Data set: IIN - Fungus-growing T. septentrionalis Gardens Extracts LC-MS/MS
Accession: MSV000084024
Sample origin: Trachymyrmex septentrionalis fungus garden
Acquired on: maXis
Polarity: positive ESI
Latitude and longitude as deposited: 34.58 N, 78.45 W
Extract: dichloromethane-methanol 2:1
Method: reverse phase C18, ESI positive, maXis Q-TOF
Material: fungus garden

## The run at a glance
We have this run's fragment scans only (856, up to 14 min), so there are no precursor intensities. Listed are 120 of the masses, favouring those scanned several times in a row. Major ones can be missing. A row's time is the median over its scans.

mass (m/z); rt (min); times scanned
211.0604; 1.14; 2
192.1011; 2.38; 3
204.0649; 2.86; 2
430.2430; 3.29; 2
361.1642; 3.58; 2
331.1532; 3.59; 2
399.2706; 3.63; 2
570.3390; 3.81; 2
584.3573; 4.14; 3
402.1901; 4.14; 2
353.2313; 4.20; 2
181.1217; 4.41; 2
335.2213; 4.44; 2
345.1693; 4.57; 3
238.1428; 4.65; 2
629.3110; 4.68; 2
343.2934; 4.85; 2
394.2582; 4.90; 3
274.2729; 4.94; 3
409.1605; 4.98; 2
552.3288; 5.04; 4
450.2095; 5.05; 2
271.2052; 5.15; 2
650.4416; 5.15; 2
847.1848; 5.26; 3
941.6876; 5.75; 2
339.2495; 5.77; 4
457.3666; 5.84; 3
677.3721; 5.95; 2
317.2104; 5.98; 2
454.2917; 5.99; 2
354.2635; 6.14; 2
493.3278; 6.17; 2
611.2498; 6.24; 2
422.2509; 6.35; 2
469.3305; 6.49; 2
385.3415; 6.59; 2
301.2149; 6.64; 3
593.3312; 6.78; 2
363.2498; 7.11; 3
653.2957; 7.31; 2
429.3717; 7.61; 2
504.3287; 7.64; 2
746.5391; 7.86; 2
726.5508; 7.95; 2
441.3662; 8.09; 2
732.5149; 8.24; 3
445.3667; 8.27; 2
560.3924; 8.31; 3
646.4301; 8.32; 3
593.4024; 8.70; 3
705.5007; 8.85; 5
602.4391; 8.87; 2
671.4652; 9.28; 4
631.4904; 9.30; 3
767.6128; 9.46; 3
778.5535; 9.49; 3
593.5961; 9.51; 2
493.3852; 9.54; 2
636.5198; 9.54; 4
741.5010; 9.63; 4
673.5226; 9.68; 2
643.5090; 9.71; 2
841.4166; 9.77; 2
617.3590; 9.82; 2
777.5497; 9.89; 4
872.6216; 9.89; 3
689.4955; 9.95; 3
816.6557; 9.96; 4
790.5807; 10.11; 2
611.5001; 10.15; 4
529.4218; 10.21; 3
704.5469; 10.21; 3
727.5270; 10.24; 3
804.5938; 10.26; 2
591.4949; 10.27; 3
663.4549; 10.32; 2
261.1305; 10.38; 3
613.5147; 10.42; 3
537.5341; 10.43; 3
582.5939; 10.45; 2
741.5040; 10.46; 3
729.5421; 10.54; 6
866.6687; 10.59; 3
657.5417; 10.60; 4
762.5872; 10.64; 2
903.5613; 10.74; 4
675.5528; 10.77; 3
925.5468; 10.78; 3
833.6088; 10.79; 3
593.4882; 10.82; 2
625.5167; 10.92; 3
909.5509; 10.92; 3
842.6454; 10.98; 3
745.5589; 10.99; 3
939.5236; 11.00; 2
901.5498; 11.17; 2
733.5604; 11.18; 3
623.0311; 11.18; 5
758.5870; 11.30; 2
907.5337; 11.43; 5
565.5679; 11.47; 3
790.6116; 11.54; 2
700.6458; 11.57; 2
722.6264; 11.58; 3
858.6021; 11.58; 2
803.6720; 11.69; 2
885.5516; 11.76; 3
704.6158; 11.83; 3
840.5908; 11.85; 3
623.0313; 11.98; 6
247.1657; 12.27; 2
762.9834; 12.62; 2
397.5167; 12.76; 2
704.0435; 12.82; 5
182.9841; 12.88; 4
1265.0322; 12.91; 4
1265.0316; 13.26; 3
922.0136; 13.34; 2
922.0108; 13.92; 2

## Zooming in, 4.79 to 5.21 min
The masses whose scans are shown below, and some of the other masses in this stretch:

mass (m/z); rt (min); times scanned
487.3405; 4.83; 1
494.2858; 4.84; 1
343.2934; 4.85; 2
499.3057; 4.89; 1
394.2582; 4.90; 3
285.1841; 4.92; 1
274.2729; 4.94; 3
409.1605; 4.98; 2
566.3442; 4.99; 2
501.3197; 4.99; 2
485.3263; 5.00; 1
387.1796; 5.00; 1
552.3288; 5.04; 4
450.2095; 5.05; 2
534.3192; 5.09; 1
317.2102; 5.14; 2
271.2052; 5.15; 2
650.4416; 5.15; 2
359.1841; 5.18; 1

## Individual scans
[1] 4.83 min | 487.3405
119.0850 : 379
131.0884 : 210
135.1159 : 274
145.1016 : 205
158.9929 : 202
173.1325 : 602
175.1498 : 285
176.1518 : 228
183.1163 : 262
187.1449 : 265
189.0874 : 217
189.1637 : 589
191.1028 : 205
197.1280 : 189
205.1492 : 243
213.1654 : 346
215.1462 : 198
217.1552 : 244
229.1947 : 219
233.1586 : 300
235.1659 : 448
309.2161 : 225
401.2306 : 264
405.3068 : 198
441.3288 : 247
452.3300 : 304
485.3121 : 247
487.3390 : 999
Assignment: Composition C30H47O5+; not identified further.

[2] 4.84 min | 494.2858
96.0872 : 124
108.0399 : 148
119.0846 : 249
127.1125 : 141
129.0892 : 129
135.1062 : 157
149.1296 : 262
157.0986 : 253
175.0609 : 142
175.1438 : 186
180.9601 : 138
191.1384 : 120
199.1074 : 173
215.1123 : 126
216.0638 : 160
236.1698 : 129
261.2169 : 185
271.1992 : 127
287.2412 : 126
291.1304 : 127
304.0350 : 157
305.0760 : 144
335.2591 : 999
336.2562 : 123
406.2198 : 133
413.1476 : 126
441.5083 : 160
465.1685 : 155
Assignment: Fragments with one fitting formula: 127.1125 C8H15O+.

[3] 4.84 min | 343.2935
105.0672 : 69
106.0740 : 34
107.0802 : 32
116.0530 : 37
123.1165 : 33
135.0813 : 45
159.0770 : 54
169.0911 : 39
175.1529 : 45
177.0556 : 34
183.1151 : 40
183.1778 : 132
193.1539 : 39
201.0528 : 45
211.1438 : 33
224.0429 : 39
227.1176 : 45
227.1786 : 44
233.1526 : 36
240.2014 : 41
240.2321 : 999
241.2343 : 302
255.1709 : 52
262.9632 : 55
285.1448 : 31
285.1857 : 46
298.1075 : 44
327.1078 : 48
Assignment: Best ion formula, uncertain: C19H39N2O3+.
Assigned peaks: 240.2321: C15H30NO+ (C4H9NO2 lost); 159.0770: C6H11N2O3+ (C13H28 lost); 135.0813: C9H11O+; 105.0672: C3H9N2O2+

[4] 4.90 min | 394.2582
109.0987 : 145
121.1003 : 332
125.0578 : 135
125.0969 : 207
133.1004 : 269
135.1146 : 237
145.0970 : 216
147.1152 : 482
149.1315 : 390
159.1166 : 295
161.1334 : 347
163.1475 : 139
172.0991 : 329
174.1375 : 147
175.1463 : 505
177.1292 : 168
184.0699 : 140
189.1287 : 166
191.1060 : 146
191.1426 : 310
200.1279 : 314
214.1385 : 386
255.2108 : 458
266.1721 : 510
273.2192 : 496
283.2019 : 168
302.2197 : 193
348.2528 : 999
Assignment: C22H36NO5+; most likely C22H35NO5 as [M+H]+. No structure assigned.
Assigned peaks: 348.2528: C21H34NO3+ (CH2O2 lost); 273.2192: C19H29O+ (C3H7NO4 lost); 255.2108: C19H27+ (C3H9NO5 lost); 200.1279: C10H18NO3+ (C12H18O2 lost); 191.1426: C13H19O+; 191.1060: C12H15O2+; 189.1287: C13H17O+; 163.1475: C12H19+; 161.1334: C12H17+; 159.1166: C12H15+; 149.1315: C11H17+; 133.1004: C10H13+; 125.0969: C8H13O+; 121.1003: C9H13+

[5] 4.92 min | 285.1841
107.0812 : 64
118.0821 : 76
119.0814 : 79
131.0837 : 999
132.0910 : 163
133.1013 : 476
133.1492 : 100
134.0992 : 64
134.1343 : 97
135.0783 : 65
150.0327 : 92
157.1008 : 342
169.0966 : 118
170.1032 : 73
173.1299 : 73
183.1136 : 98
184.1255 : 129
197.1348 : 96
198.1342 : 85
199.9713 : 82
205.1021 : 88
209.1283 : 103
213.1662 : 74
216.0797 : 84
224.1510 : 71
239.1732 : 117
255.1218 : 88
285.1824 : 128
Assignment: Composition C19H25O2+; not identified further. Some main peaks are unassigned, so the spectrum may be mixed.

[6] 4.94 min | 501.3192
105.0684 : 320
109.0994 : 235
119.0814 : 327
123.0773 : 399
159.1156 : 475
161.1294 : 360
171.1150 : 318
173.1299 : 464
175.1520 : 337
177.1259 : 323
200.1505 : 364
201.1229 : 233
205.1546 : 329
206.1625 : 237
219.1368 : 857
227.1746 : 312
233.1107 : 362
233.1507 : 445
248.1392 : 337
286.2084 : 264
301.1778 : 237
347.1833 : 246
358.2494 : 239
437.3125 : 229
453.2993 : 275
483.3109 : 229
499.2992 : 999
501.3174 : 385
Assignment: Best ion formula, uncertain: C30H45O6+. A better scan would help confirm this. Some main peaks are unassigned, so the spectrum may be mixed.

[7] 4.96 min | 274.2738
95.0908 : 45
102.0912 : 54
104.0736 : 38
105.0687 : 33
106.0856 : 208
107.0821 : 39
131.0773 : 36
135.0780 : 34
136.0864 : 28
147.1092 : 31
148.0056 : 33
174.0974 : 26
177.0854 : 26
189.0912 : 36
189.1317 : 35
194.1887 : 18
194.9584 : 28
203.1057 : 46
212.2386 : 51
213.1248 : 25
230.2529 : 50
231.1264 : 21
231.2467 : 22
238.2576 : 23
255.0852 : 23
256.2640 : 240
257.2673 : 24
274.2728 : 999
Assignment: Composition C16H36NO2+; not identified further.

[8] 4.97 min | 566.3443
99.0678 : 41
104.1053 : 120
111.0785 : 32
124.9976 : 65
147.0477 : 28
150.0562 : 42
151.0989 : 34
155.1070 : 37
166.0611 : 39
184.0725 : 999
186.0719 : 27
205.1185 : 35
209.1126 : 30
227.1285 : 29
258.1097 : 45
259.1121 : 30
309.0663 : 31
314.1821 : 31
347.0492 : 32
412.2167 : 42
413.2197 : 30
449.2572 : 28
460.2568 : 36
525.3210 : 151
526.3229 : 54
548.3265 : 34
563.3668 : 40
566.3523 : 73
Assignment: C27H53NO9P+; most likely C27H52NO9P as [M+H]+. No structure assigned.
Possible structures for C27H52NO9P [M+H]+ (probability): C[N+](C)(C)CCOP(=O)([O-])OCC(O)COC(=O)CCCCCCCCCC1CC1CCCCCC(=O)O (in silico) (0.13); other (0.87)
Assigned peaks: 525.3210: C25H50O9P+ (C2H3N lost); 258.1097: C8H21NO6P+; 184.0725: C5H15NO4P+; 150.0562: C8H8NO2+

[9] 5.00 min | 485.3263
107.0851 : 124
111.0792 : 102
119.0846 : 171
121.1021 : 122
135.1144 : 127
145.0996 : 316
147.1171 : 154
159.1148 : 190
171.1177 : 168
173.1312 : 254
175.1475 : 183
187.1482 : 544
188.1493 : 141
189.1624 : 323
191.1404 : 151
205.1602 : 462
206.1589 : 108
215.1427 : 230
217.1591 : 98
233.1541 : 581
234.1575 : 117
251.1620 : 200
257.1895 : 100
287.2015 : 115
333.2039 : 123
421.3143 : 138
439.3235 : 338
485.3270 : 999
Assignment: C30H45O5+; most likely C30H44O5 as [M+H]+. No structure assigned.
Assigned peaks: 485.3270: C30H45O5+ (precursor); 439.3235: C29H43O3+ (CH2O2 lost); 333.2039: C20H29O4+ (C10H16O lost); 287.2015: C19H27O2+ (C11H18O3 lost); 257.1895: C18H25O+; 251.1620: C15H23O3+; 233.1541: C15H21O2+; 217.1591: C15H21O+; 215.1427: C15H19O+; 205.1602: C14H21O+; 189.1624: C14H21+; 187.1482: C14H19+; 175.1475: C13H19+; 173.1312: C13H17+; 171.1177: C13H15+; 147.1171: C11H15+; 121.1021: C9H13+; 119.0846: C9H11+; 111.0792: C7H11O+; 107.0851: C8H11+

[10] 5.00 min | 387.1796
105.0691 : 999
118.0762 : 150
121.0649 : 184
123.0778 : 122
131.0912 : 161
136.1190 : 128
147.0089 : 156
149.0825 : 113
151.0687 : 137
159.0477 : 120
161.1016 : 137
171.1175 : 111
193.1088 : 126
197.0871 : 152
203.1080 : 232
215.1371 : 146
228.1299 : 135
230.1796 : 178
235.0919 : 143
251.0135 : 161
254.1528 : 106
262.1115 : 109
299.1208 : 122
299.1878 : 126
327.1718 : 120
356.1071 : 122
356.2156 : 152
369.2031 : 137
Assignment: C22H27O6+; most likely C22H26O6 as [M+H]+. No structure assigned. Some main peaks are unassigned, so the spectrum may be mixed.

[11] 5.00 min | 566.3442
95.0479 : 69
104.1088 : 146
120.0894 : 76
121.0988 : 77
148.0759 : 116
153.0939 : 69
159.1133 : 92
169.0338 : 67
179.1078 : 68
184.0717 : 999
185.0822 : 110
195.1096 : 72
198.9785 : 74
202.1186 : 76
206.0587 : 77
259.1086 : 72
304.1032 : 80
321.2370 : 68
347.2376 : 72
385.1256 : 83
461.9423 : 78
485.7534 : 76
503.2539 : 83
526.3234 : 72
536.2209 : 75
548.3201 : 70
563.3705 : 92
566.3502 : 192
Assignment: C27H53NO9P+; most likely C27H52NO9P as [M+H]+. No structure assigned. A better scan would help confirm this.
Assigned peaks: 566.3502: C27H53NO9P+ (precursor); 259.1086: C12H20O4P+; 198.9785: C7H4O5P+; 185.0822: C9H13O4+; 184.0717: C5H15NO4P+; 179.1078: C11H15O2+; 148.0759: C9H10NO+; 95.0479: C6H7O+

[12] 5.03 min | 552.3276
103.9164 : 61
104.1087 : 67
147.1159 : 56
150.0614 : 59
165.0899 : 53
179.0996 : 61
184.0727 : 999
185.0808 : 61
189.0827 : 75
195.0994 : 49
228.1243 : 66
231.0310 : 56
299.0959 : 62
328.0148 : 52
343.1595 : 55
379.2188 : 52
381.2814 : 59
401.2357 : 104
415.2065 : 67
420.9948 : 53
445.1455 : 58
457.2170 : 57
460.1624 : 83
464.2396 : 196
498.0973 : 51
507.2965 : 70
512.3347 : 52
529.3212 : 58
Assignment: Best ion formula, uncertain: C26H51NO9P+.
Assigned peaks: 464.2396: C21H39NO8P+ (C5H12O lost); 415.2065: C17H36O9P+ (C9H15N lost); 228.1243: C11H18NO4+; 185.0808: C9H13O4+; 184.0727: C5H15NO4P+; 165.0899: C10H13O2+; 147.1159: C11H15+

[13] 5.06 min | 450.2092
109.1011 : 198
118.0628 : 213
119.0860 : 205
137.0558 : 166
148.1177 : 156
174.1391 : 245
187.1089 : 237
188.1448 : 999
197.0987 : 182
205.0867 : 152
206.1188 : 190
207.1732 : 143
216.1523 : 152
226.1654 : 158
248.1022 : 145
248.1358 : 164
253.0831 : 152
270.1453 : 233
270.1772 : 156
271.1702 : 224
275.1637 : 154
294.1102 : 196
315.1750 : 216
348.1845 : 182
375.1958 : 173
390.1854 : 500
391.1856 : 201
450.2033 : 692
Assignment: Precursor loses C6H12O6 to 270.1453. Fragments with one fitting formula: 119.0860 C9H11+, 109.1011 C8H13+.

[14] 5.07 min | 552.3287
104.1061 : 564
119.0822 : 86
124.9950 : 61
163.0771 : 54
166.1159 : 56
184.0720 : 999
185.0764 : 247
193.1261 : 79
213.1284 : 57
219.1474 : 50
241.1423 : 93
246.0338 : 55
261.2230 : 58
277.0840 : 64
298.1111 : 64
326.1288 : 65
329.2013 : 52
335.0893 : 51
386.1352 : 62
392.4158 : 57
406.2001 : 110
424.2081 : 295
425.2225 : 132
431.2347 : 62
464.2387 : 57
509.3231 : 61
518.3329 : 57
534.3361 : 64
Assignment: Composition C26H51NO9P+; not identified further.
Assigned peaks: 509.3231: C25H50O8P+ (HNCO lost); 464.2387: C21H39NO8P+ (C5H12O lost); 424.2081: C18H35NO8P+ (C8H16O lost); 406.2001: C18H33NO7P+ (C8H18O2 lost); 261.2230: C18H29O+; 241.1423: C13H21O4+; 213.1284: C15H17O+; 184.0720: C5H15NO4P+; 104.1061: C5H14NO+

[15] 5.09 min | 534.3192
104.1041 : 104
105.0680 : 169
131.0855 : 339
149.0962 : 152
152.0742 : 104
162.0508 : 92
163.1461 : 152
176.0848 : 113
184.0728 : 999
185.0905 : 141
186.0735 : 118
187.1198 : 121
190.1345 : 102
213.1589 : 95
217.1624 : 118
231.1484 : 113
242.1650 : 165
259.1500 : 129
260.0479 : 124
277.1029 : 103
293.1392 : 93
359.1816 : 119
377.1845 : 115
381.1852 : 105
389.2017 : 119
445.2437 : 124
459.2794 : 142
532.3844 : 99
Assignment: Composition C26H49NO8P+; not identified further. Another ion of the same compound would help confirm this.
Assigned peaks: 359.1816: C14H32O8P+ (C12H17N lost); 293.1392: C16H21O5+; 259.1500: C20H19+; 184.0728: C5H15NO4P+; 149.0962: C10H13O+; 131.0855: C10H11+

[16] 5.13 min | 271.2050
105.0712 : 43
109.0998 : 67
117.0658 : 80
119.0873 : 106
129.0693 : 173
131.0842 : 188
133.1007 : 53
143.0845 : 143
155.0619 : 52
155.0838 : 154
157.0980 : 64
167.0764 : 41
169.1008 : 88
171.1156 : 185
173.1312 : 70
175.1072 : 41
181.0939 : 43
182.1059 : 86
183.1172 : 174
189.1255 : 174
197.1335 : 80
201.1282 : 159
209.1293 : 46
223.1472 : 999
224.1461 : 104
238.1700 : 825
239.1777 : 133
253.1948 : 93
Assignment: Composition C19H27O+; not identified further.
Assigned peaks: 253.1948: C19H25+ (H2O lost); 239.1777: C18H23+ (CH4O lost); 223.1472: C17H19+; 201.1282: C14H17O+ (C5H10 lost); 197.1335: C15H17+ (C4H10O lost); 183.1172: C14H15+ (C5H12O lost); 173.1312: C13H17+ (C6H10O lost); 171.1156: C13H15+ (C6H12O lost); 169.1008: C13H13+ (C6H14O lost); 143.0845: C11H11+ (C8H16O lost); 133.1007: C10H13+ (C9H14O lost); 131.0842: C10H11+ (C9H16O lost); 129.0693: C10H9+ (C9H18O lost); 109.0998: C8H13+ (C11H14O lost)

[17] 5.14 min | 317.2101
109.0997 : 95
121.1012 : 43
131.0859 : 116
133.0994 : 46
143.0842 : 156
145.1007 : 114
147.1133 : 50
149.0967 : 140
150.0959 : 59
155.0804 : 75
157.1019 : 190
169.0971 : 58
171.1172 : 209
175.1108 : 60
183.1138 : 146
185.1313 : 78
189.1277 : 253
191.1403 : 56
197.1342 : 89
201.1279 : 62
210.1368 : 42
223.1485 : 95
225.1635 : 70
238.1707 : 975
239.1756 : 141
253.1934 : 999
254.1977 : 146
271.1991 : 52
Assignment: C20H29O3+; most likely C20H28O3 as [M+H]+. No structure assigned.
Possible structures for C20H28O3 [M+H]+ (probability): CC(C)(O)c1ccc2c(c1)CCC1C(C)(C(=O)O)CCCC21C (0.23); Majusanic acid E, CC(CO)c1ccc2c(c1)CCC1C(C)(C(=O)O)CCCC21C (0.04); CC(C)c1ccc2c(c1)C(O)CC1C(C)(C(=O)O)CCCC21C (0.04); other (0.69)
Assigned peaks: 253.1934: C19H25+ (CH2O2 + H2O lost); 225.1635: C17H21+ (C3H8O3 lost); 223.1485: C17H19+; 201.1279: C14H17O+ (C6H12O2 lost); 189.1277: C13H17O+ (C7H12O2 lost); 185.1313: C14H17+ (C6H12O3 lost); 175.1108: C12H15O+ (C8H14O2 lost); 171.1172: C13H15+ (C7H14O3 lost); 157.1019: C12H13+ (C8H16O3 lost); 149.0967: C10H13O+ (C10H16O2 lost); 145.1007: C11H13+ (C9H16O3 lost); 143.0842: C11H11+ (C9H18O3 lost); 131.0859: C10H11+ (C10H18O3 lost); 121.1012: C9H13+ (C11H16O3 lost)

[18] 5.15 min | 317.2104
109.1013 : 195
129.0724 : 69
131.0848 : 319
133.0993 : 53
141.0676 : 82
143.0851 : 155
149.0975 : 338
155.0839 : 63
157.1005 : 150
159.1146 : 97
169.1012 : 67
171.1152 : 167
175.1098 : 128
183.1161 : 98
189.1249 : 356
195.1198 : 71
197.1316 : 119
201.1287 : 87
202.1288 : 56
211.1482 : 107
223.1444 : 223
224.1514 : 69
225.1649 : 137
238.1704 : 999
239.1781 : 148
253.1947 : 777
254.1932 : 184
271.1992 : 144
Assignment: C20H29O3+; most likely C20H28O3 as [M+H]+. No structure assigned.
Possible structures for C20H28O3 [M+H]+ (probability): CC(C)(O)c1ccc2c(c1)CCC1C(C)(C(=O)O)CCCC21C (0.22); Majusanic acid E, CC(CO)c1ccc2c(c1)CCC1C(C)(C(=O)O)CCCC21C (0.04); CC(C)c1ccc2c(c1)C(O)CC1C(C)(C(=O)O)CCCC21C (0.04); other (0.70)
Assigned peaks: 253.1947: C19H25+ (CH2O2 + H2O lost); 239.1781: C18H23+ (C2H6O3 lost); 225.1649: C17H21+ (C3H8O3 lost); 211.1482: C16H19+ (C4H10O3 lost); 201.1287: C14H17O+ (C6H12O2 lost); 197.1316: C15H17+ (C5H12O3 lost); 183.1161: C14H15+ (C6H14O3 lost); 171.1152: C13H15+ (C7H14O3 lost); 169.1012: C13H13+ (C7H16O3 lost); 157.1005: C12H13+ (C8H16O3 lost); 143.0851: C11H11+ (C9H18O3 lost); 131.0848: C10H11+ (C10H18O3 lost); 109.1013: C8H13+

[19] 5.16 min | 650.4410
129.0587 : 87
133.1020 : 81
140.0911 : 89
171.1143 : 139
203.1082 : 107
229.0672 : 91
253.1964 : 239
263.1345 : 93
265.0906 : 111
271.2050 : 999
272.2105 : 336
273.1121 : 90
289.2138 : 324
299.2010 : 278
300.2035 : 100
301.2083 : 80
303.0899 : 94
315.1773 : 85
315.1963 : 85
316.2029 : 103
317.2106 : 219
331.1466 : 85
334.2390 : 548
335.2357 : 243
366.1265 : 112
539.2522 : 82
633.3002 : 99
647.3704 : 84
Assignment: Comes out with scan 17, and the two masses fit one molecule, C20H28O3, as [M+H]+ there and [2M+NH4]+ here. That would make the ion C40H60NO6+.
Assigned peaks: 335.2357: C24H31O+; 334.2390: C20H32NO3+; 331.1466: C26H19+; 317.2106: C20H29O3+; 315.1963: C20H27O3+; 315.1773: C16H27O6+; 299.2010: C20H27O2+; 289.2138: C19H29O2+; 273.1121: C16H17O4+; 271.2050: C19H27O+; 253.1964: C19H25+; 203.1082: C13H15O2+; 133.1020: C10H13+

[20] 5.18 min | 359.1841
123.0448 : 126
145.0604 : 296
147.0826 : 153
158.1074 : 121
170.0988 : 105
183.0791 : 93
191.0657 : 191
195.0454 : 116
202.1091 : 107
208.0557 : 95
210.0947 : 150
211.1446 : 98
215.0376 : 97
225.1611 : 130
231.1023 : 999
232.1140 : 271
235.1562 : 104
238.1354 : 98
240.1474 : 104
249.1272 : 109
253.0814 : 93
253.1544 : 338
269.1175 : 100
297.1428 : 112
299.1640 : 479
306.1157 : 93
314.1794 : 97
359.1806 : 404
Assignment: Best ion formula, uncertain: C21H27O5+.

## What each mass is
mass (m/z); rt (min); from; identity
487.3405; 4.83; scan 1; probably C30H47O5+
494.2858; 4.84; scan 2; unknown
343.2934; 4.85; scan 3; tentatively C19H39N2O3+
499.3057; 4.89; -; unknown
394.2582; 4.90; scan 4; probably C22H35NO5 [M+H]+
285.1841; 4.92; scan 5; probably C19H25O2+ (the spectrum may be mixed)
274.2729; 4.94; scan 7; probably C16H36NO2+
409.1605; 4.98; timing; probably [M+Na]+ of the molecule that gives 387.1796 (C22H26O6)
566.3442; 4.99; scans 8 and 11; probably C27H52NO9P [M+H]+
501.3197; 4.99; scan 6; tentatively C30H45O6+ (the spectrum may be mixed)
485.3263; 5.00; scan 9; probably C30H44O5 [M+H]+
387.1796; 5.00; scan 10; probably C22H26O6 [M+H]+ (the spectrum may be mixed)
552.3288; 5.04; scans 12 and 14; tentatively C26H51NO9P+
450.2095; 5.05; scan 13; unknown
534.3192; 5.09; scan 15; probably C26H49NO8P+
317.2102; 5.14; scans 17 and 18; probably C20H28O3 [M+H]+
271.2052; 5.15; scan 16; C19H27O+
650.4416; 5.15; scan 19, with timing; probably [2M+NH4]+ of the molecule that gives 317.2102 (C20H28O3)
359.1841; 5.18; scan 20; tentatively C21H27O5+

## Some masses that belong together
- At 5.00 min, 2 masses probably come from one molecule, C22H26O6: 387.1796 [M+H]+ and 409.1605 [M+Na]+.
- At 5.14 min, 2 masses probably come from one molecule, C20H28O3: 317.2102 [M+H]+ and 650.4416 [2M+NH4]+.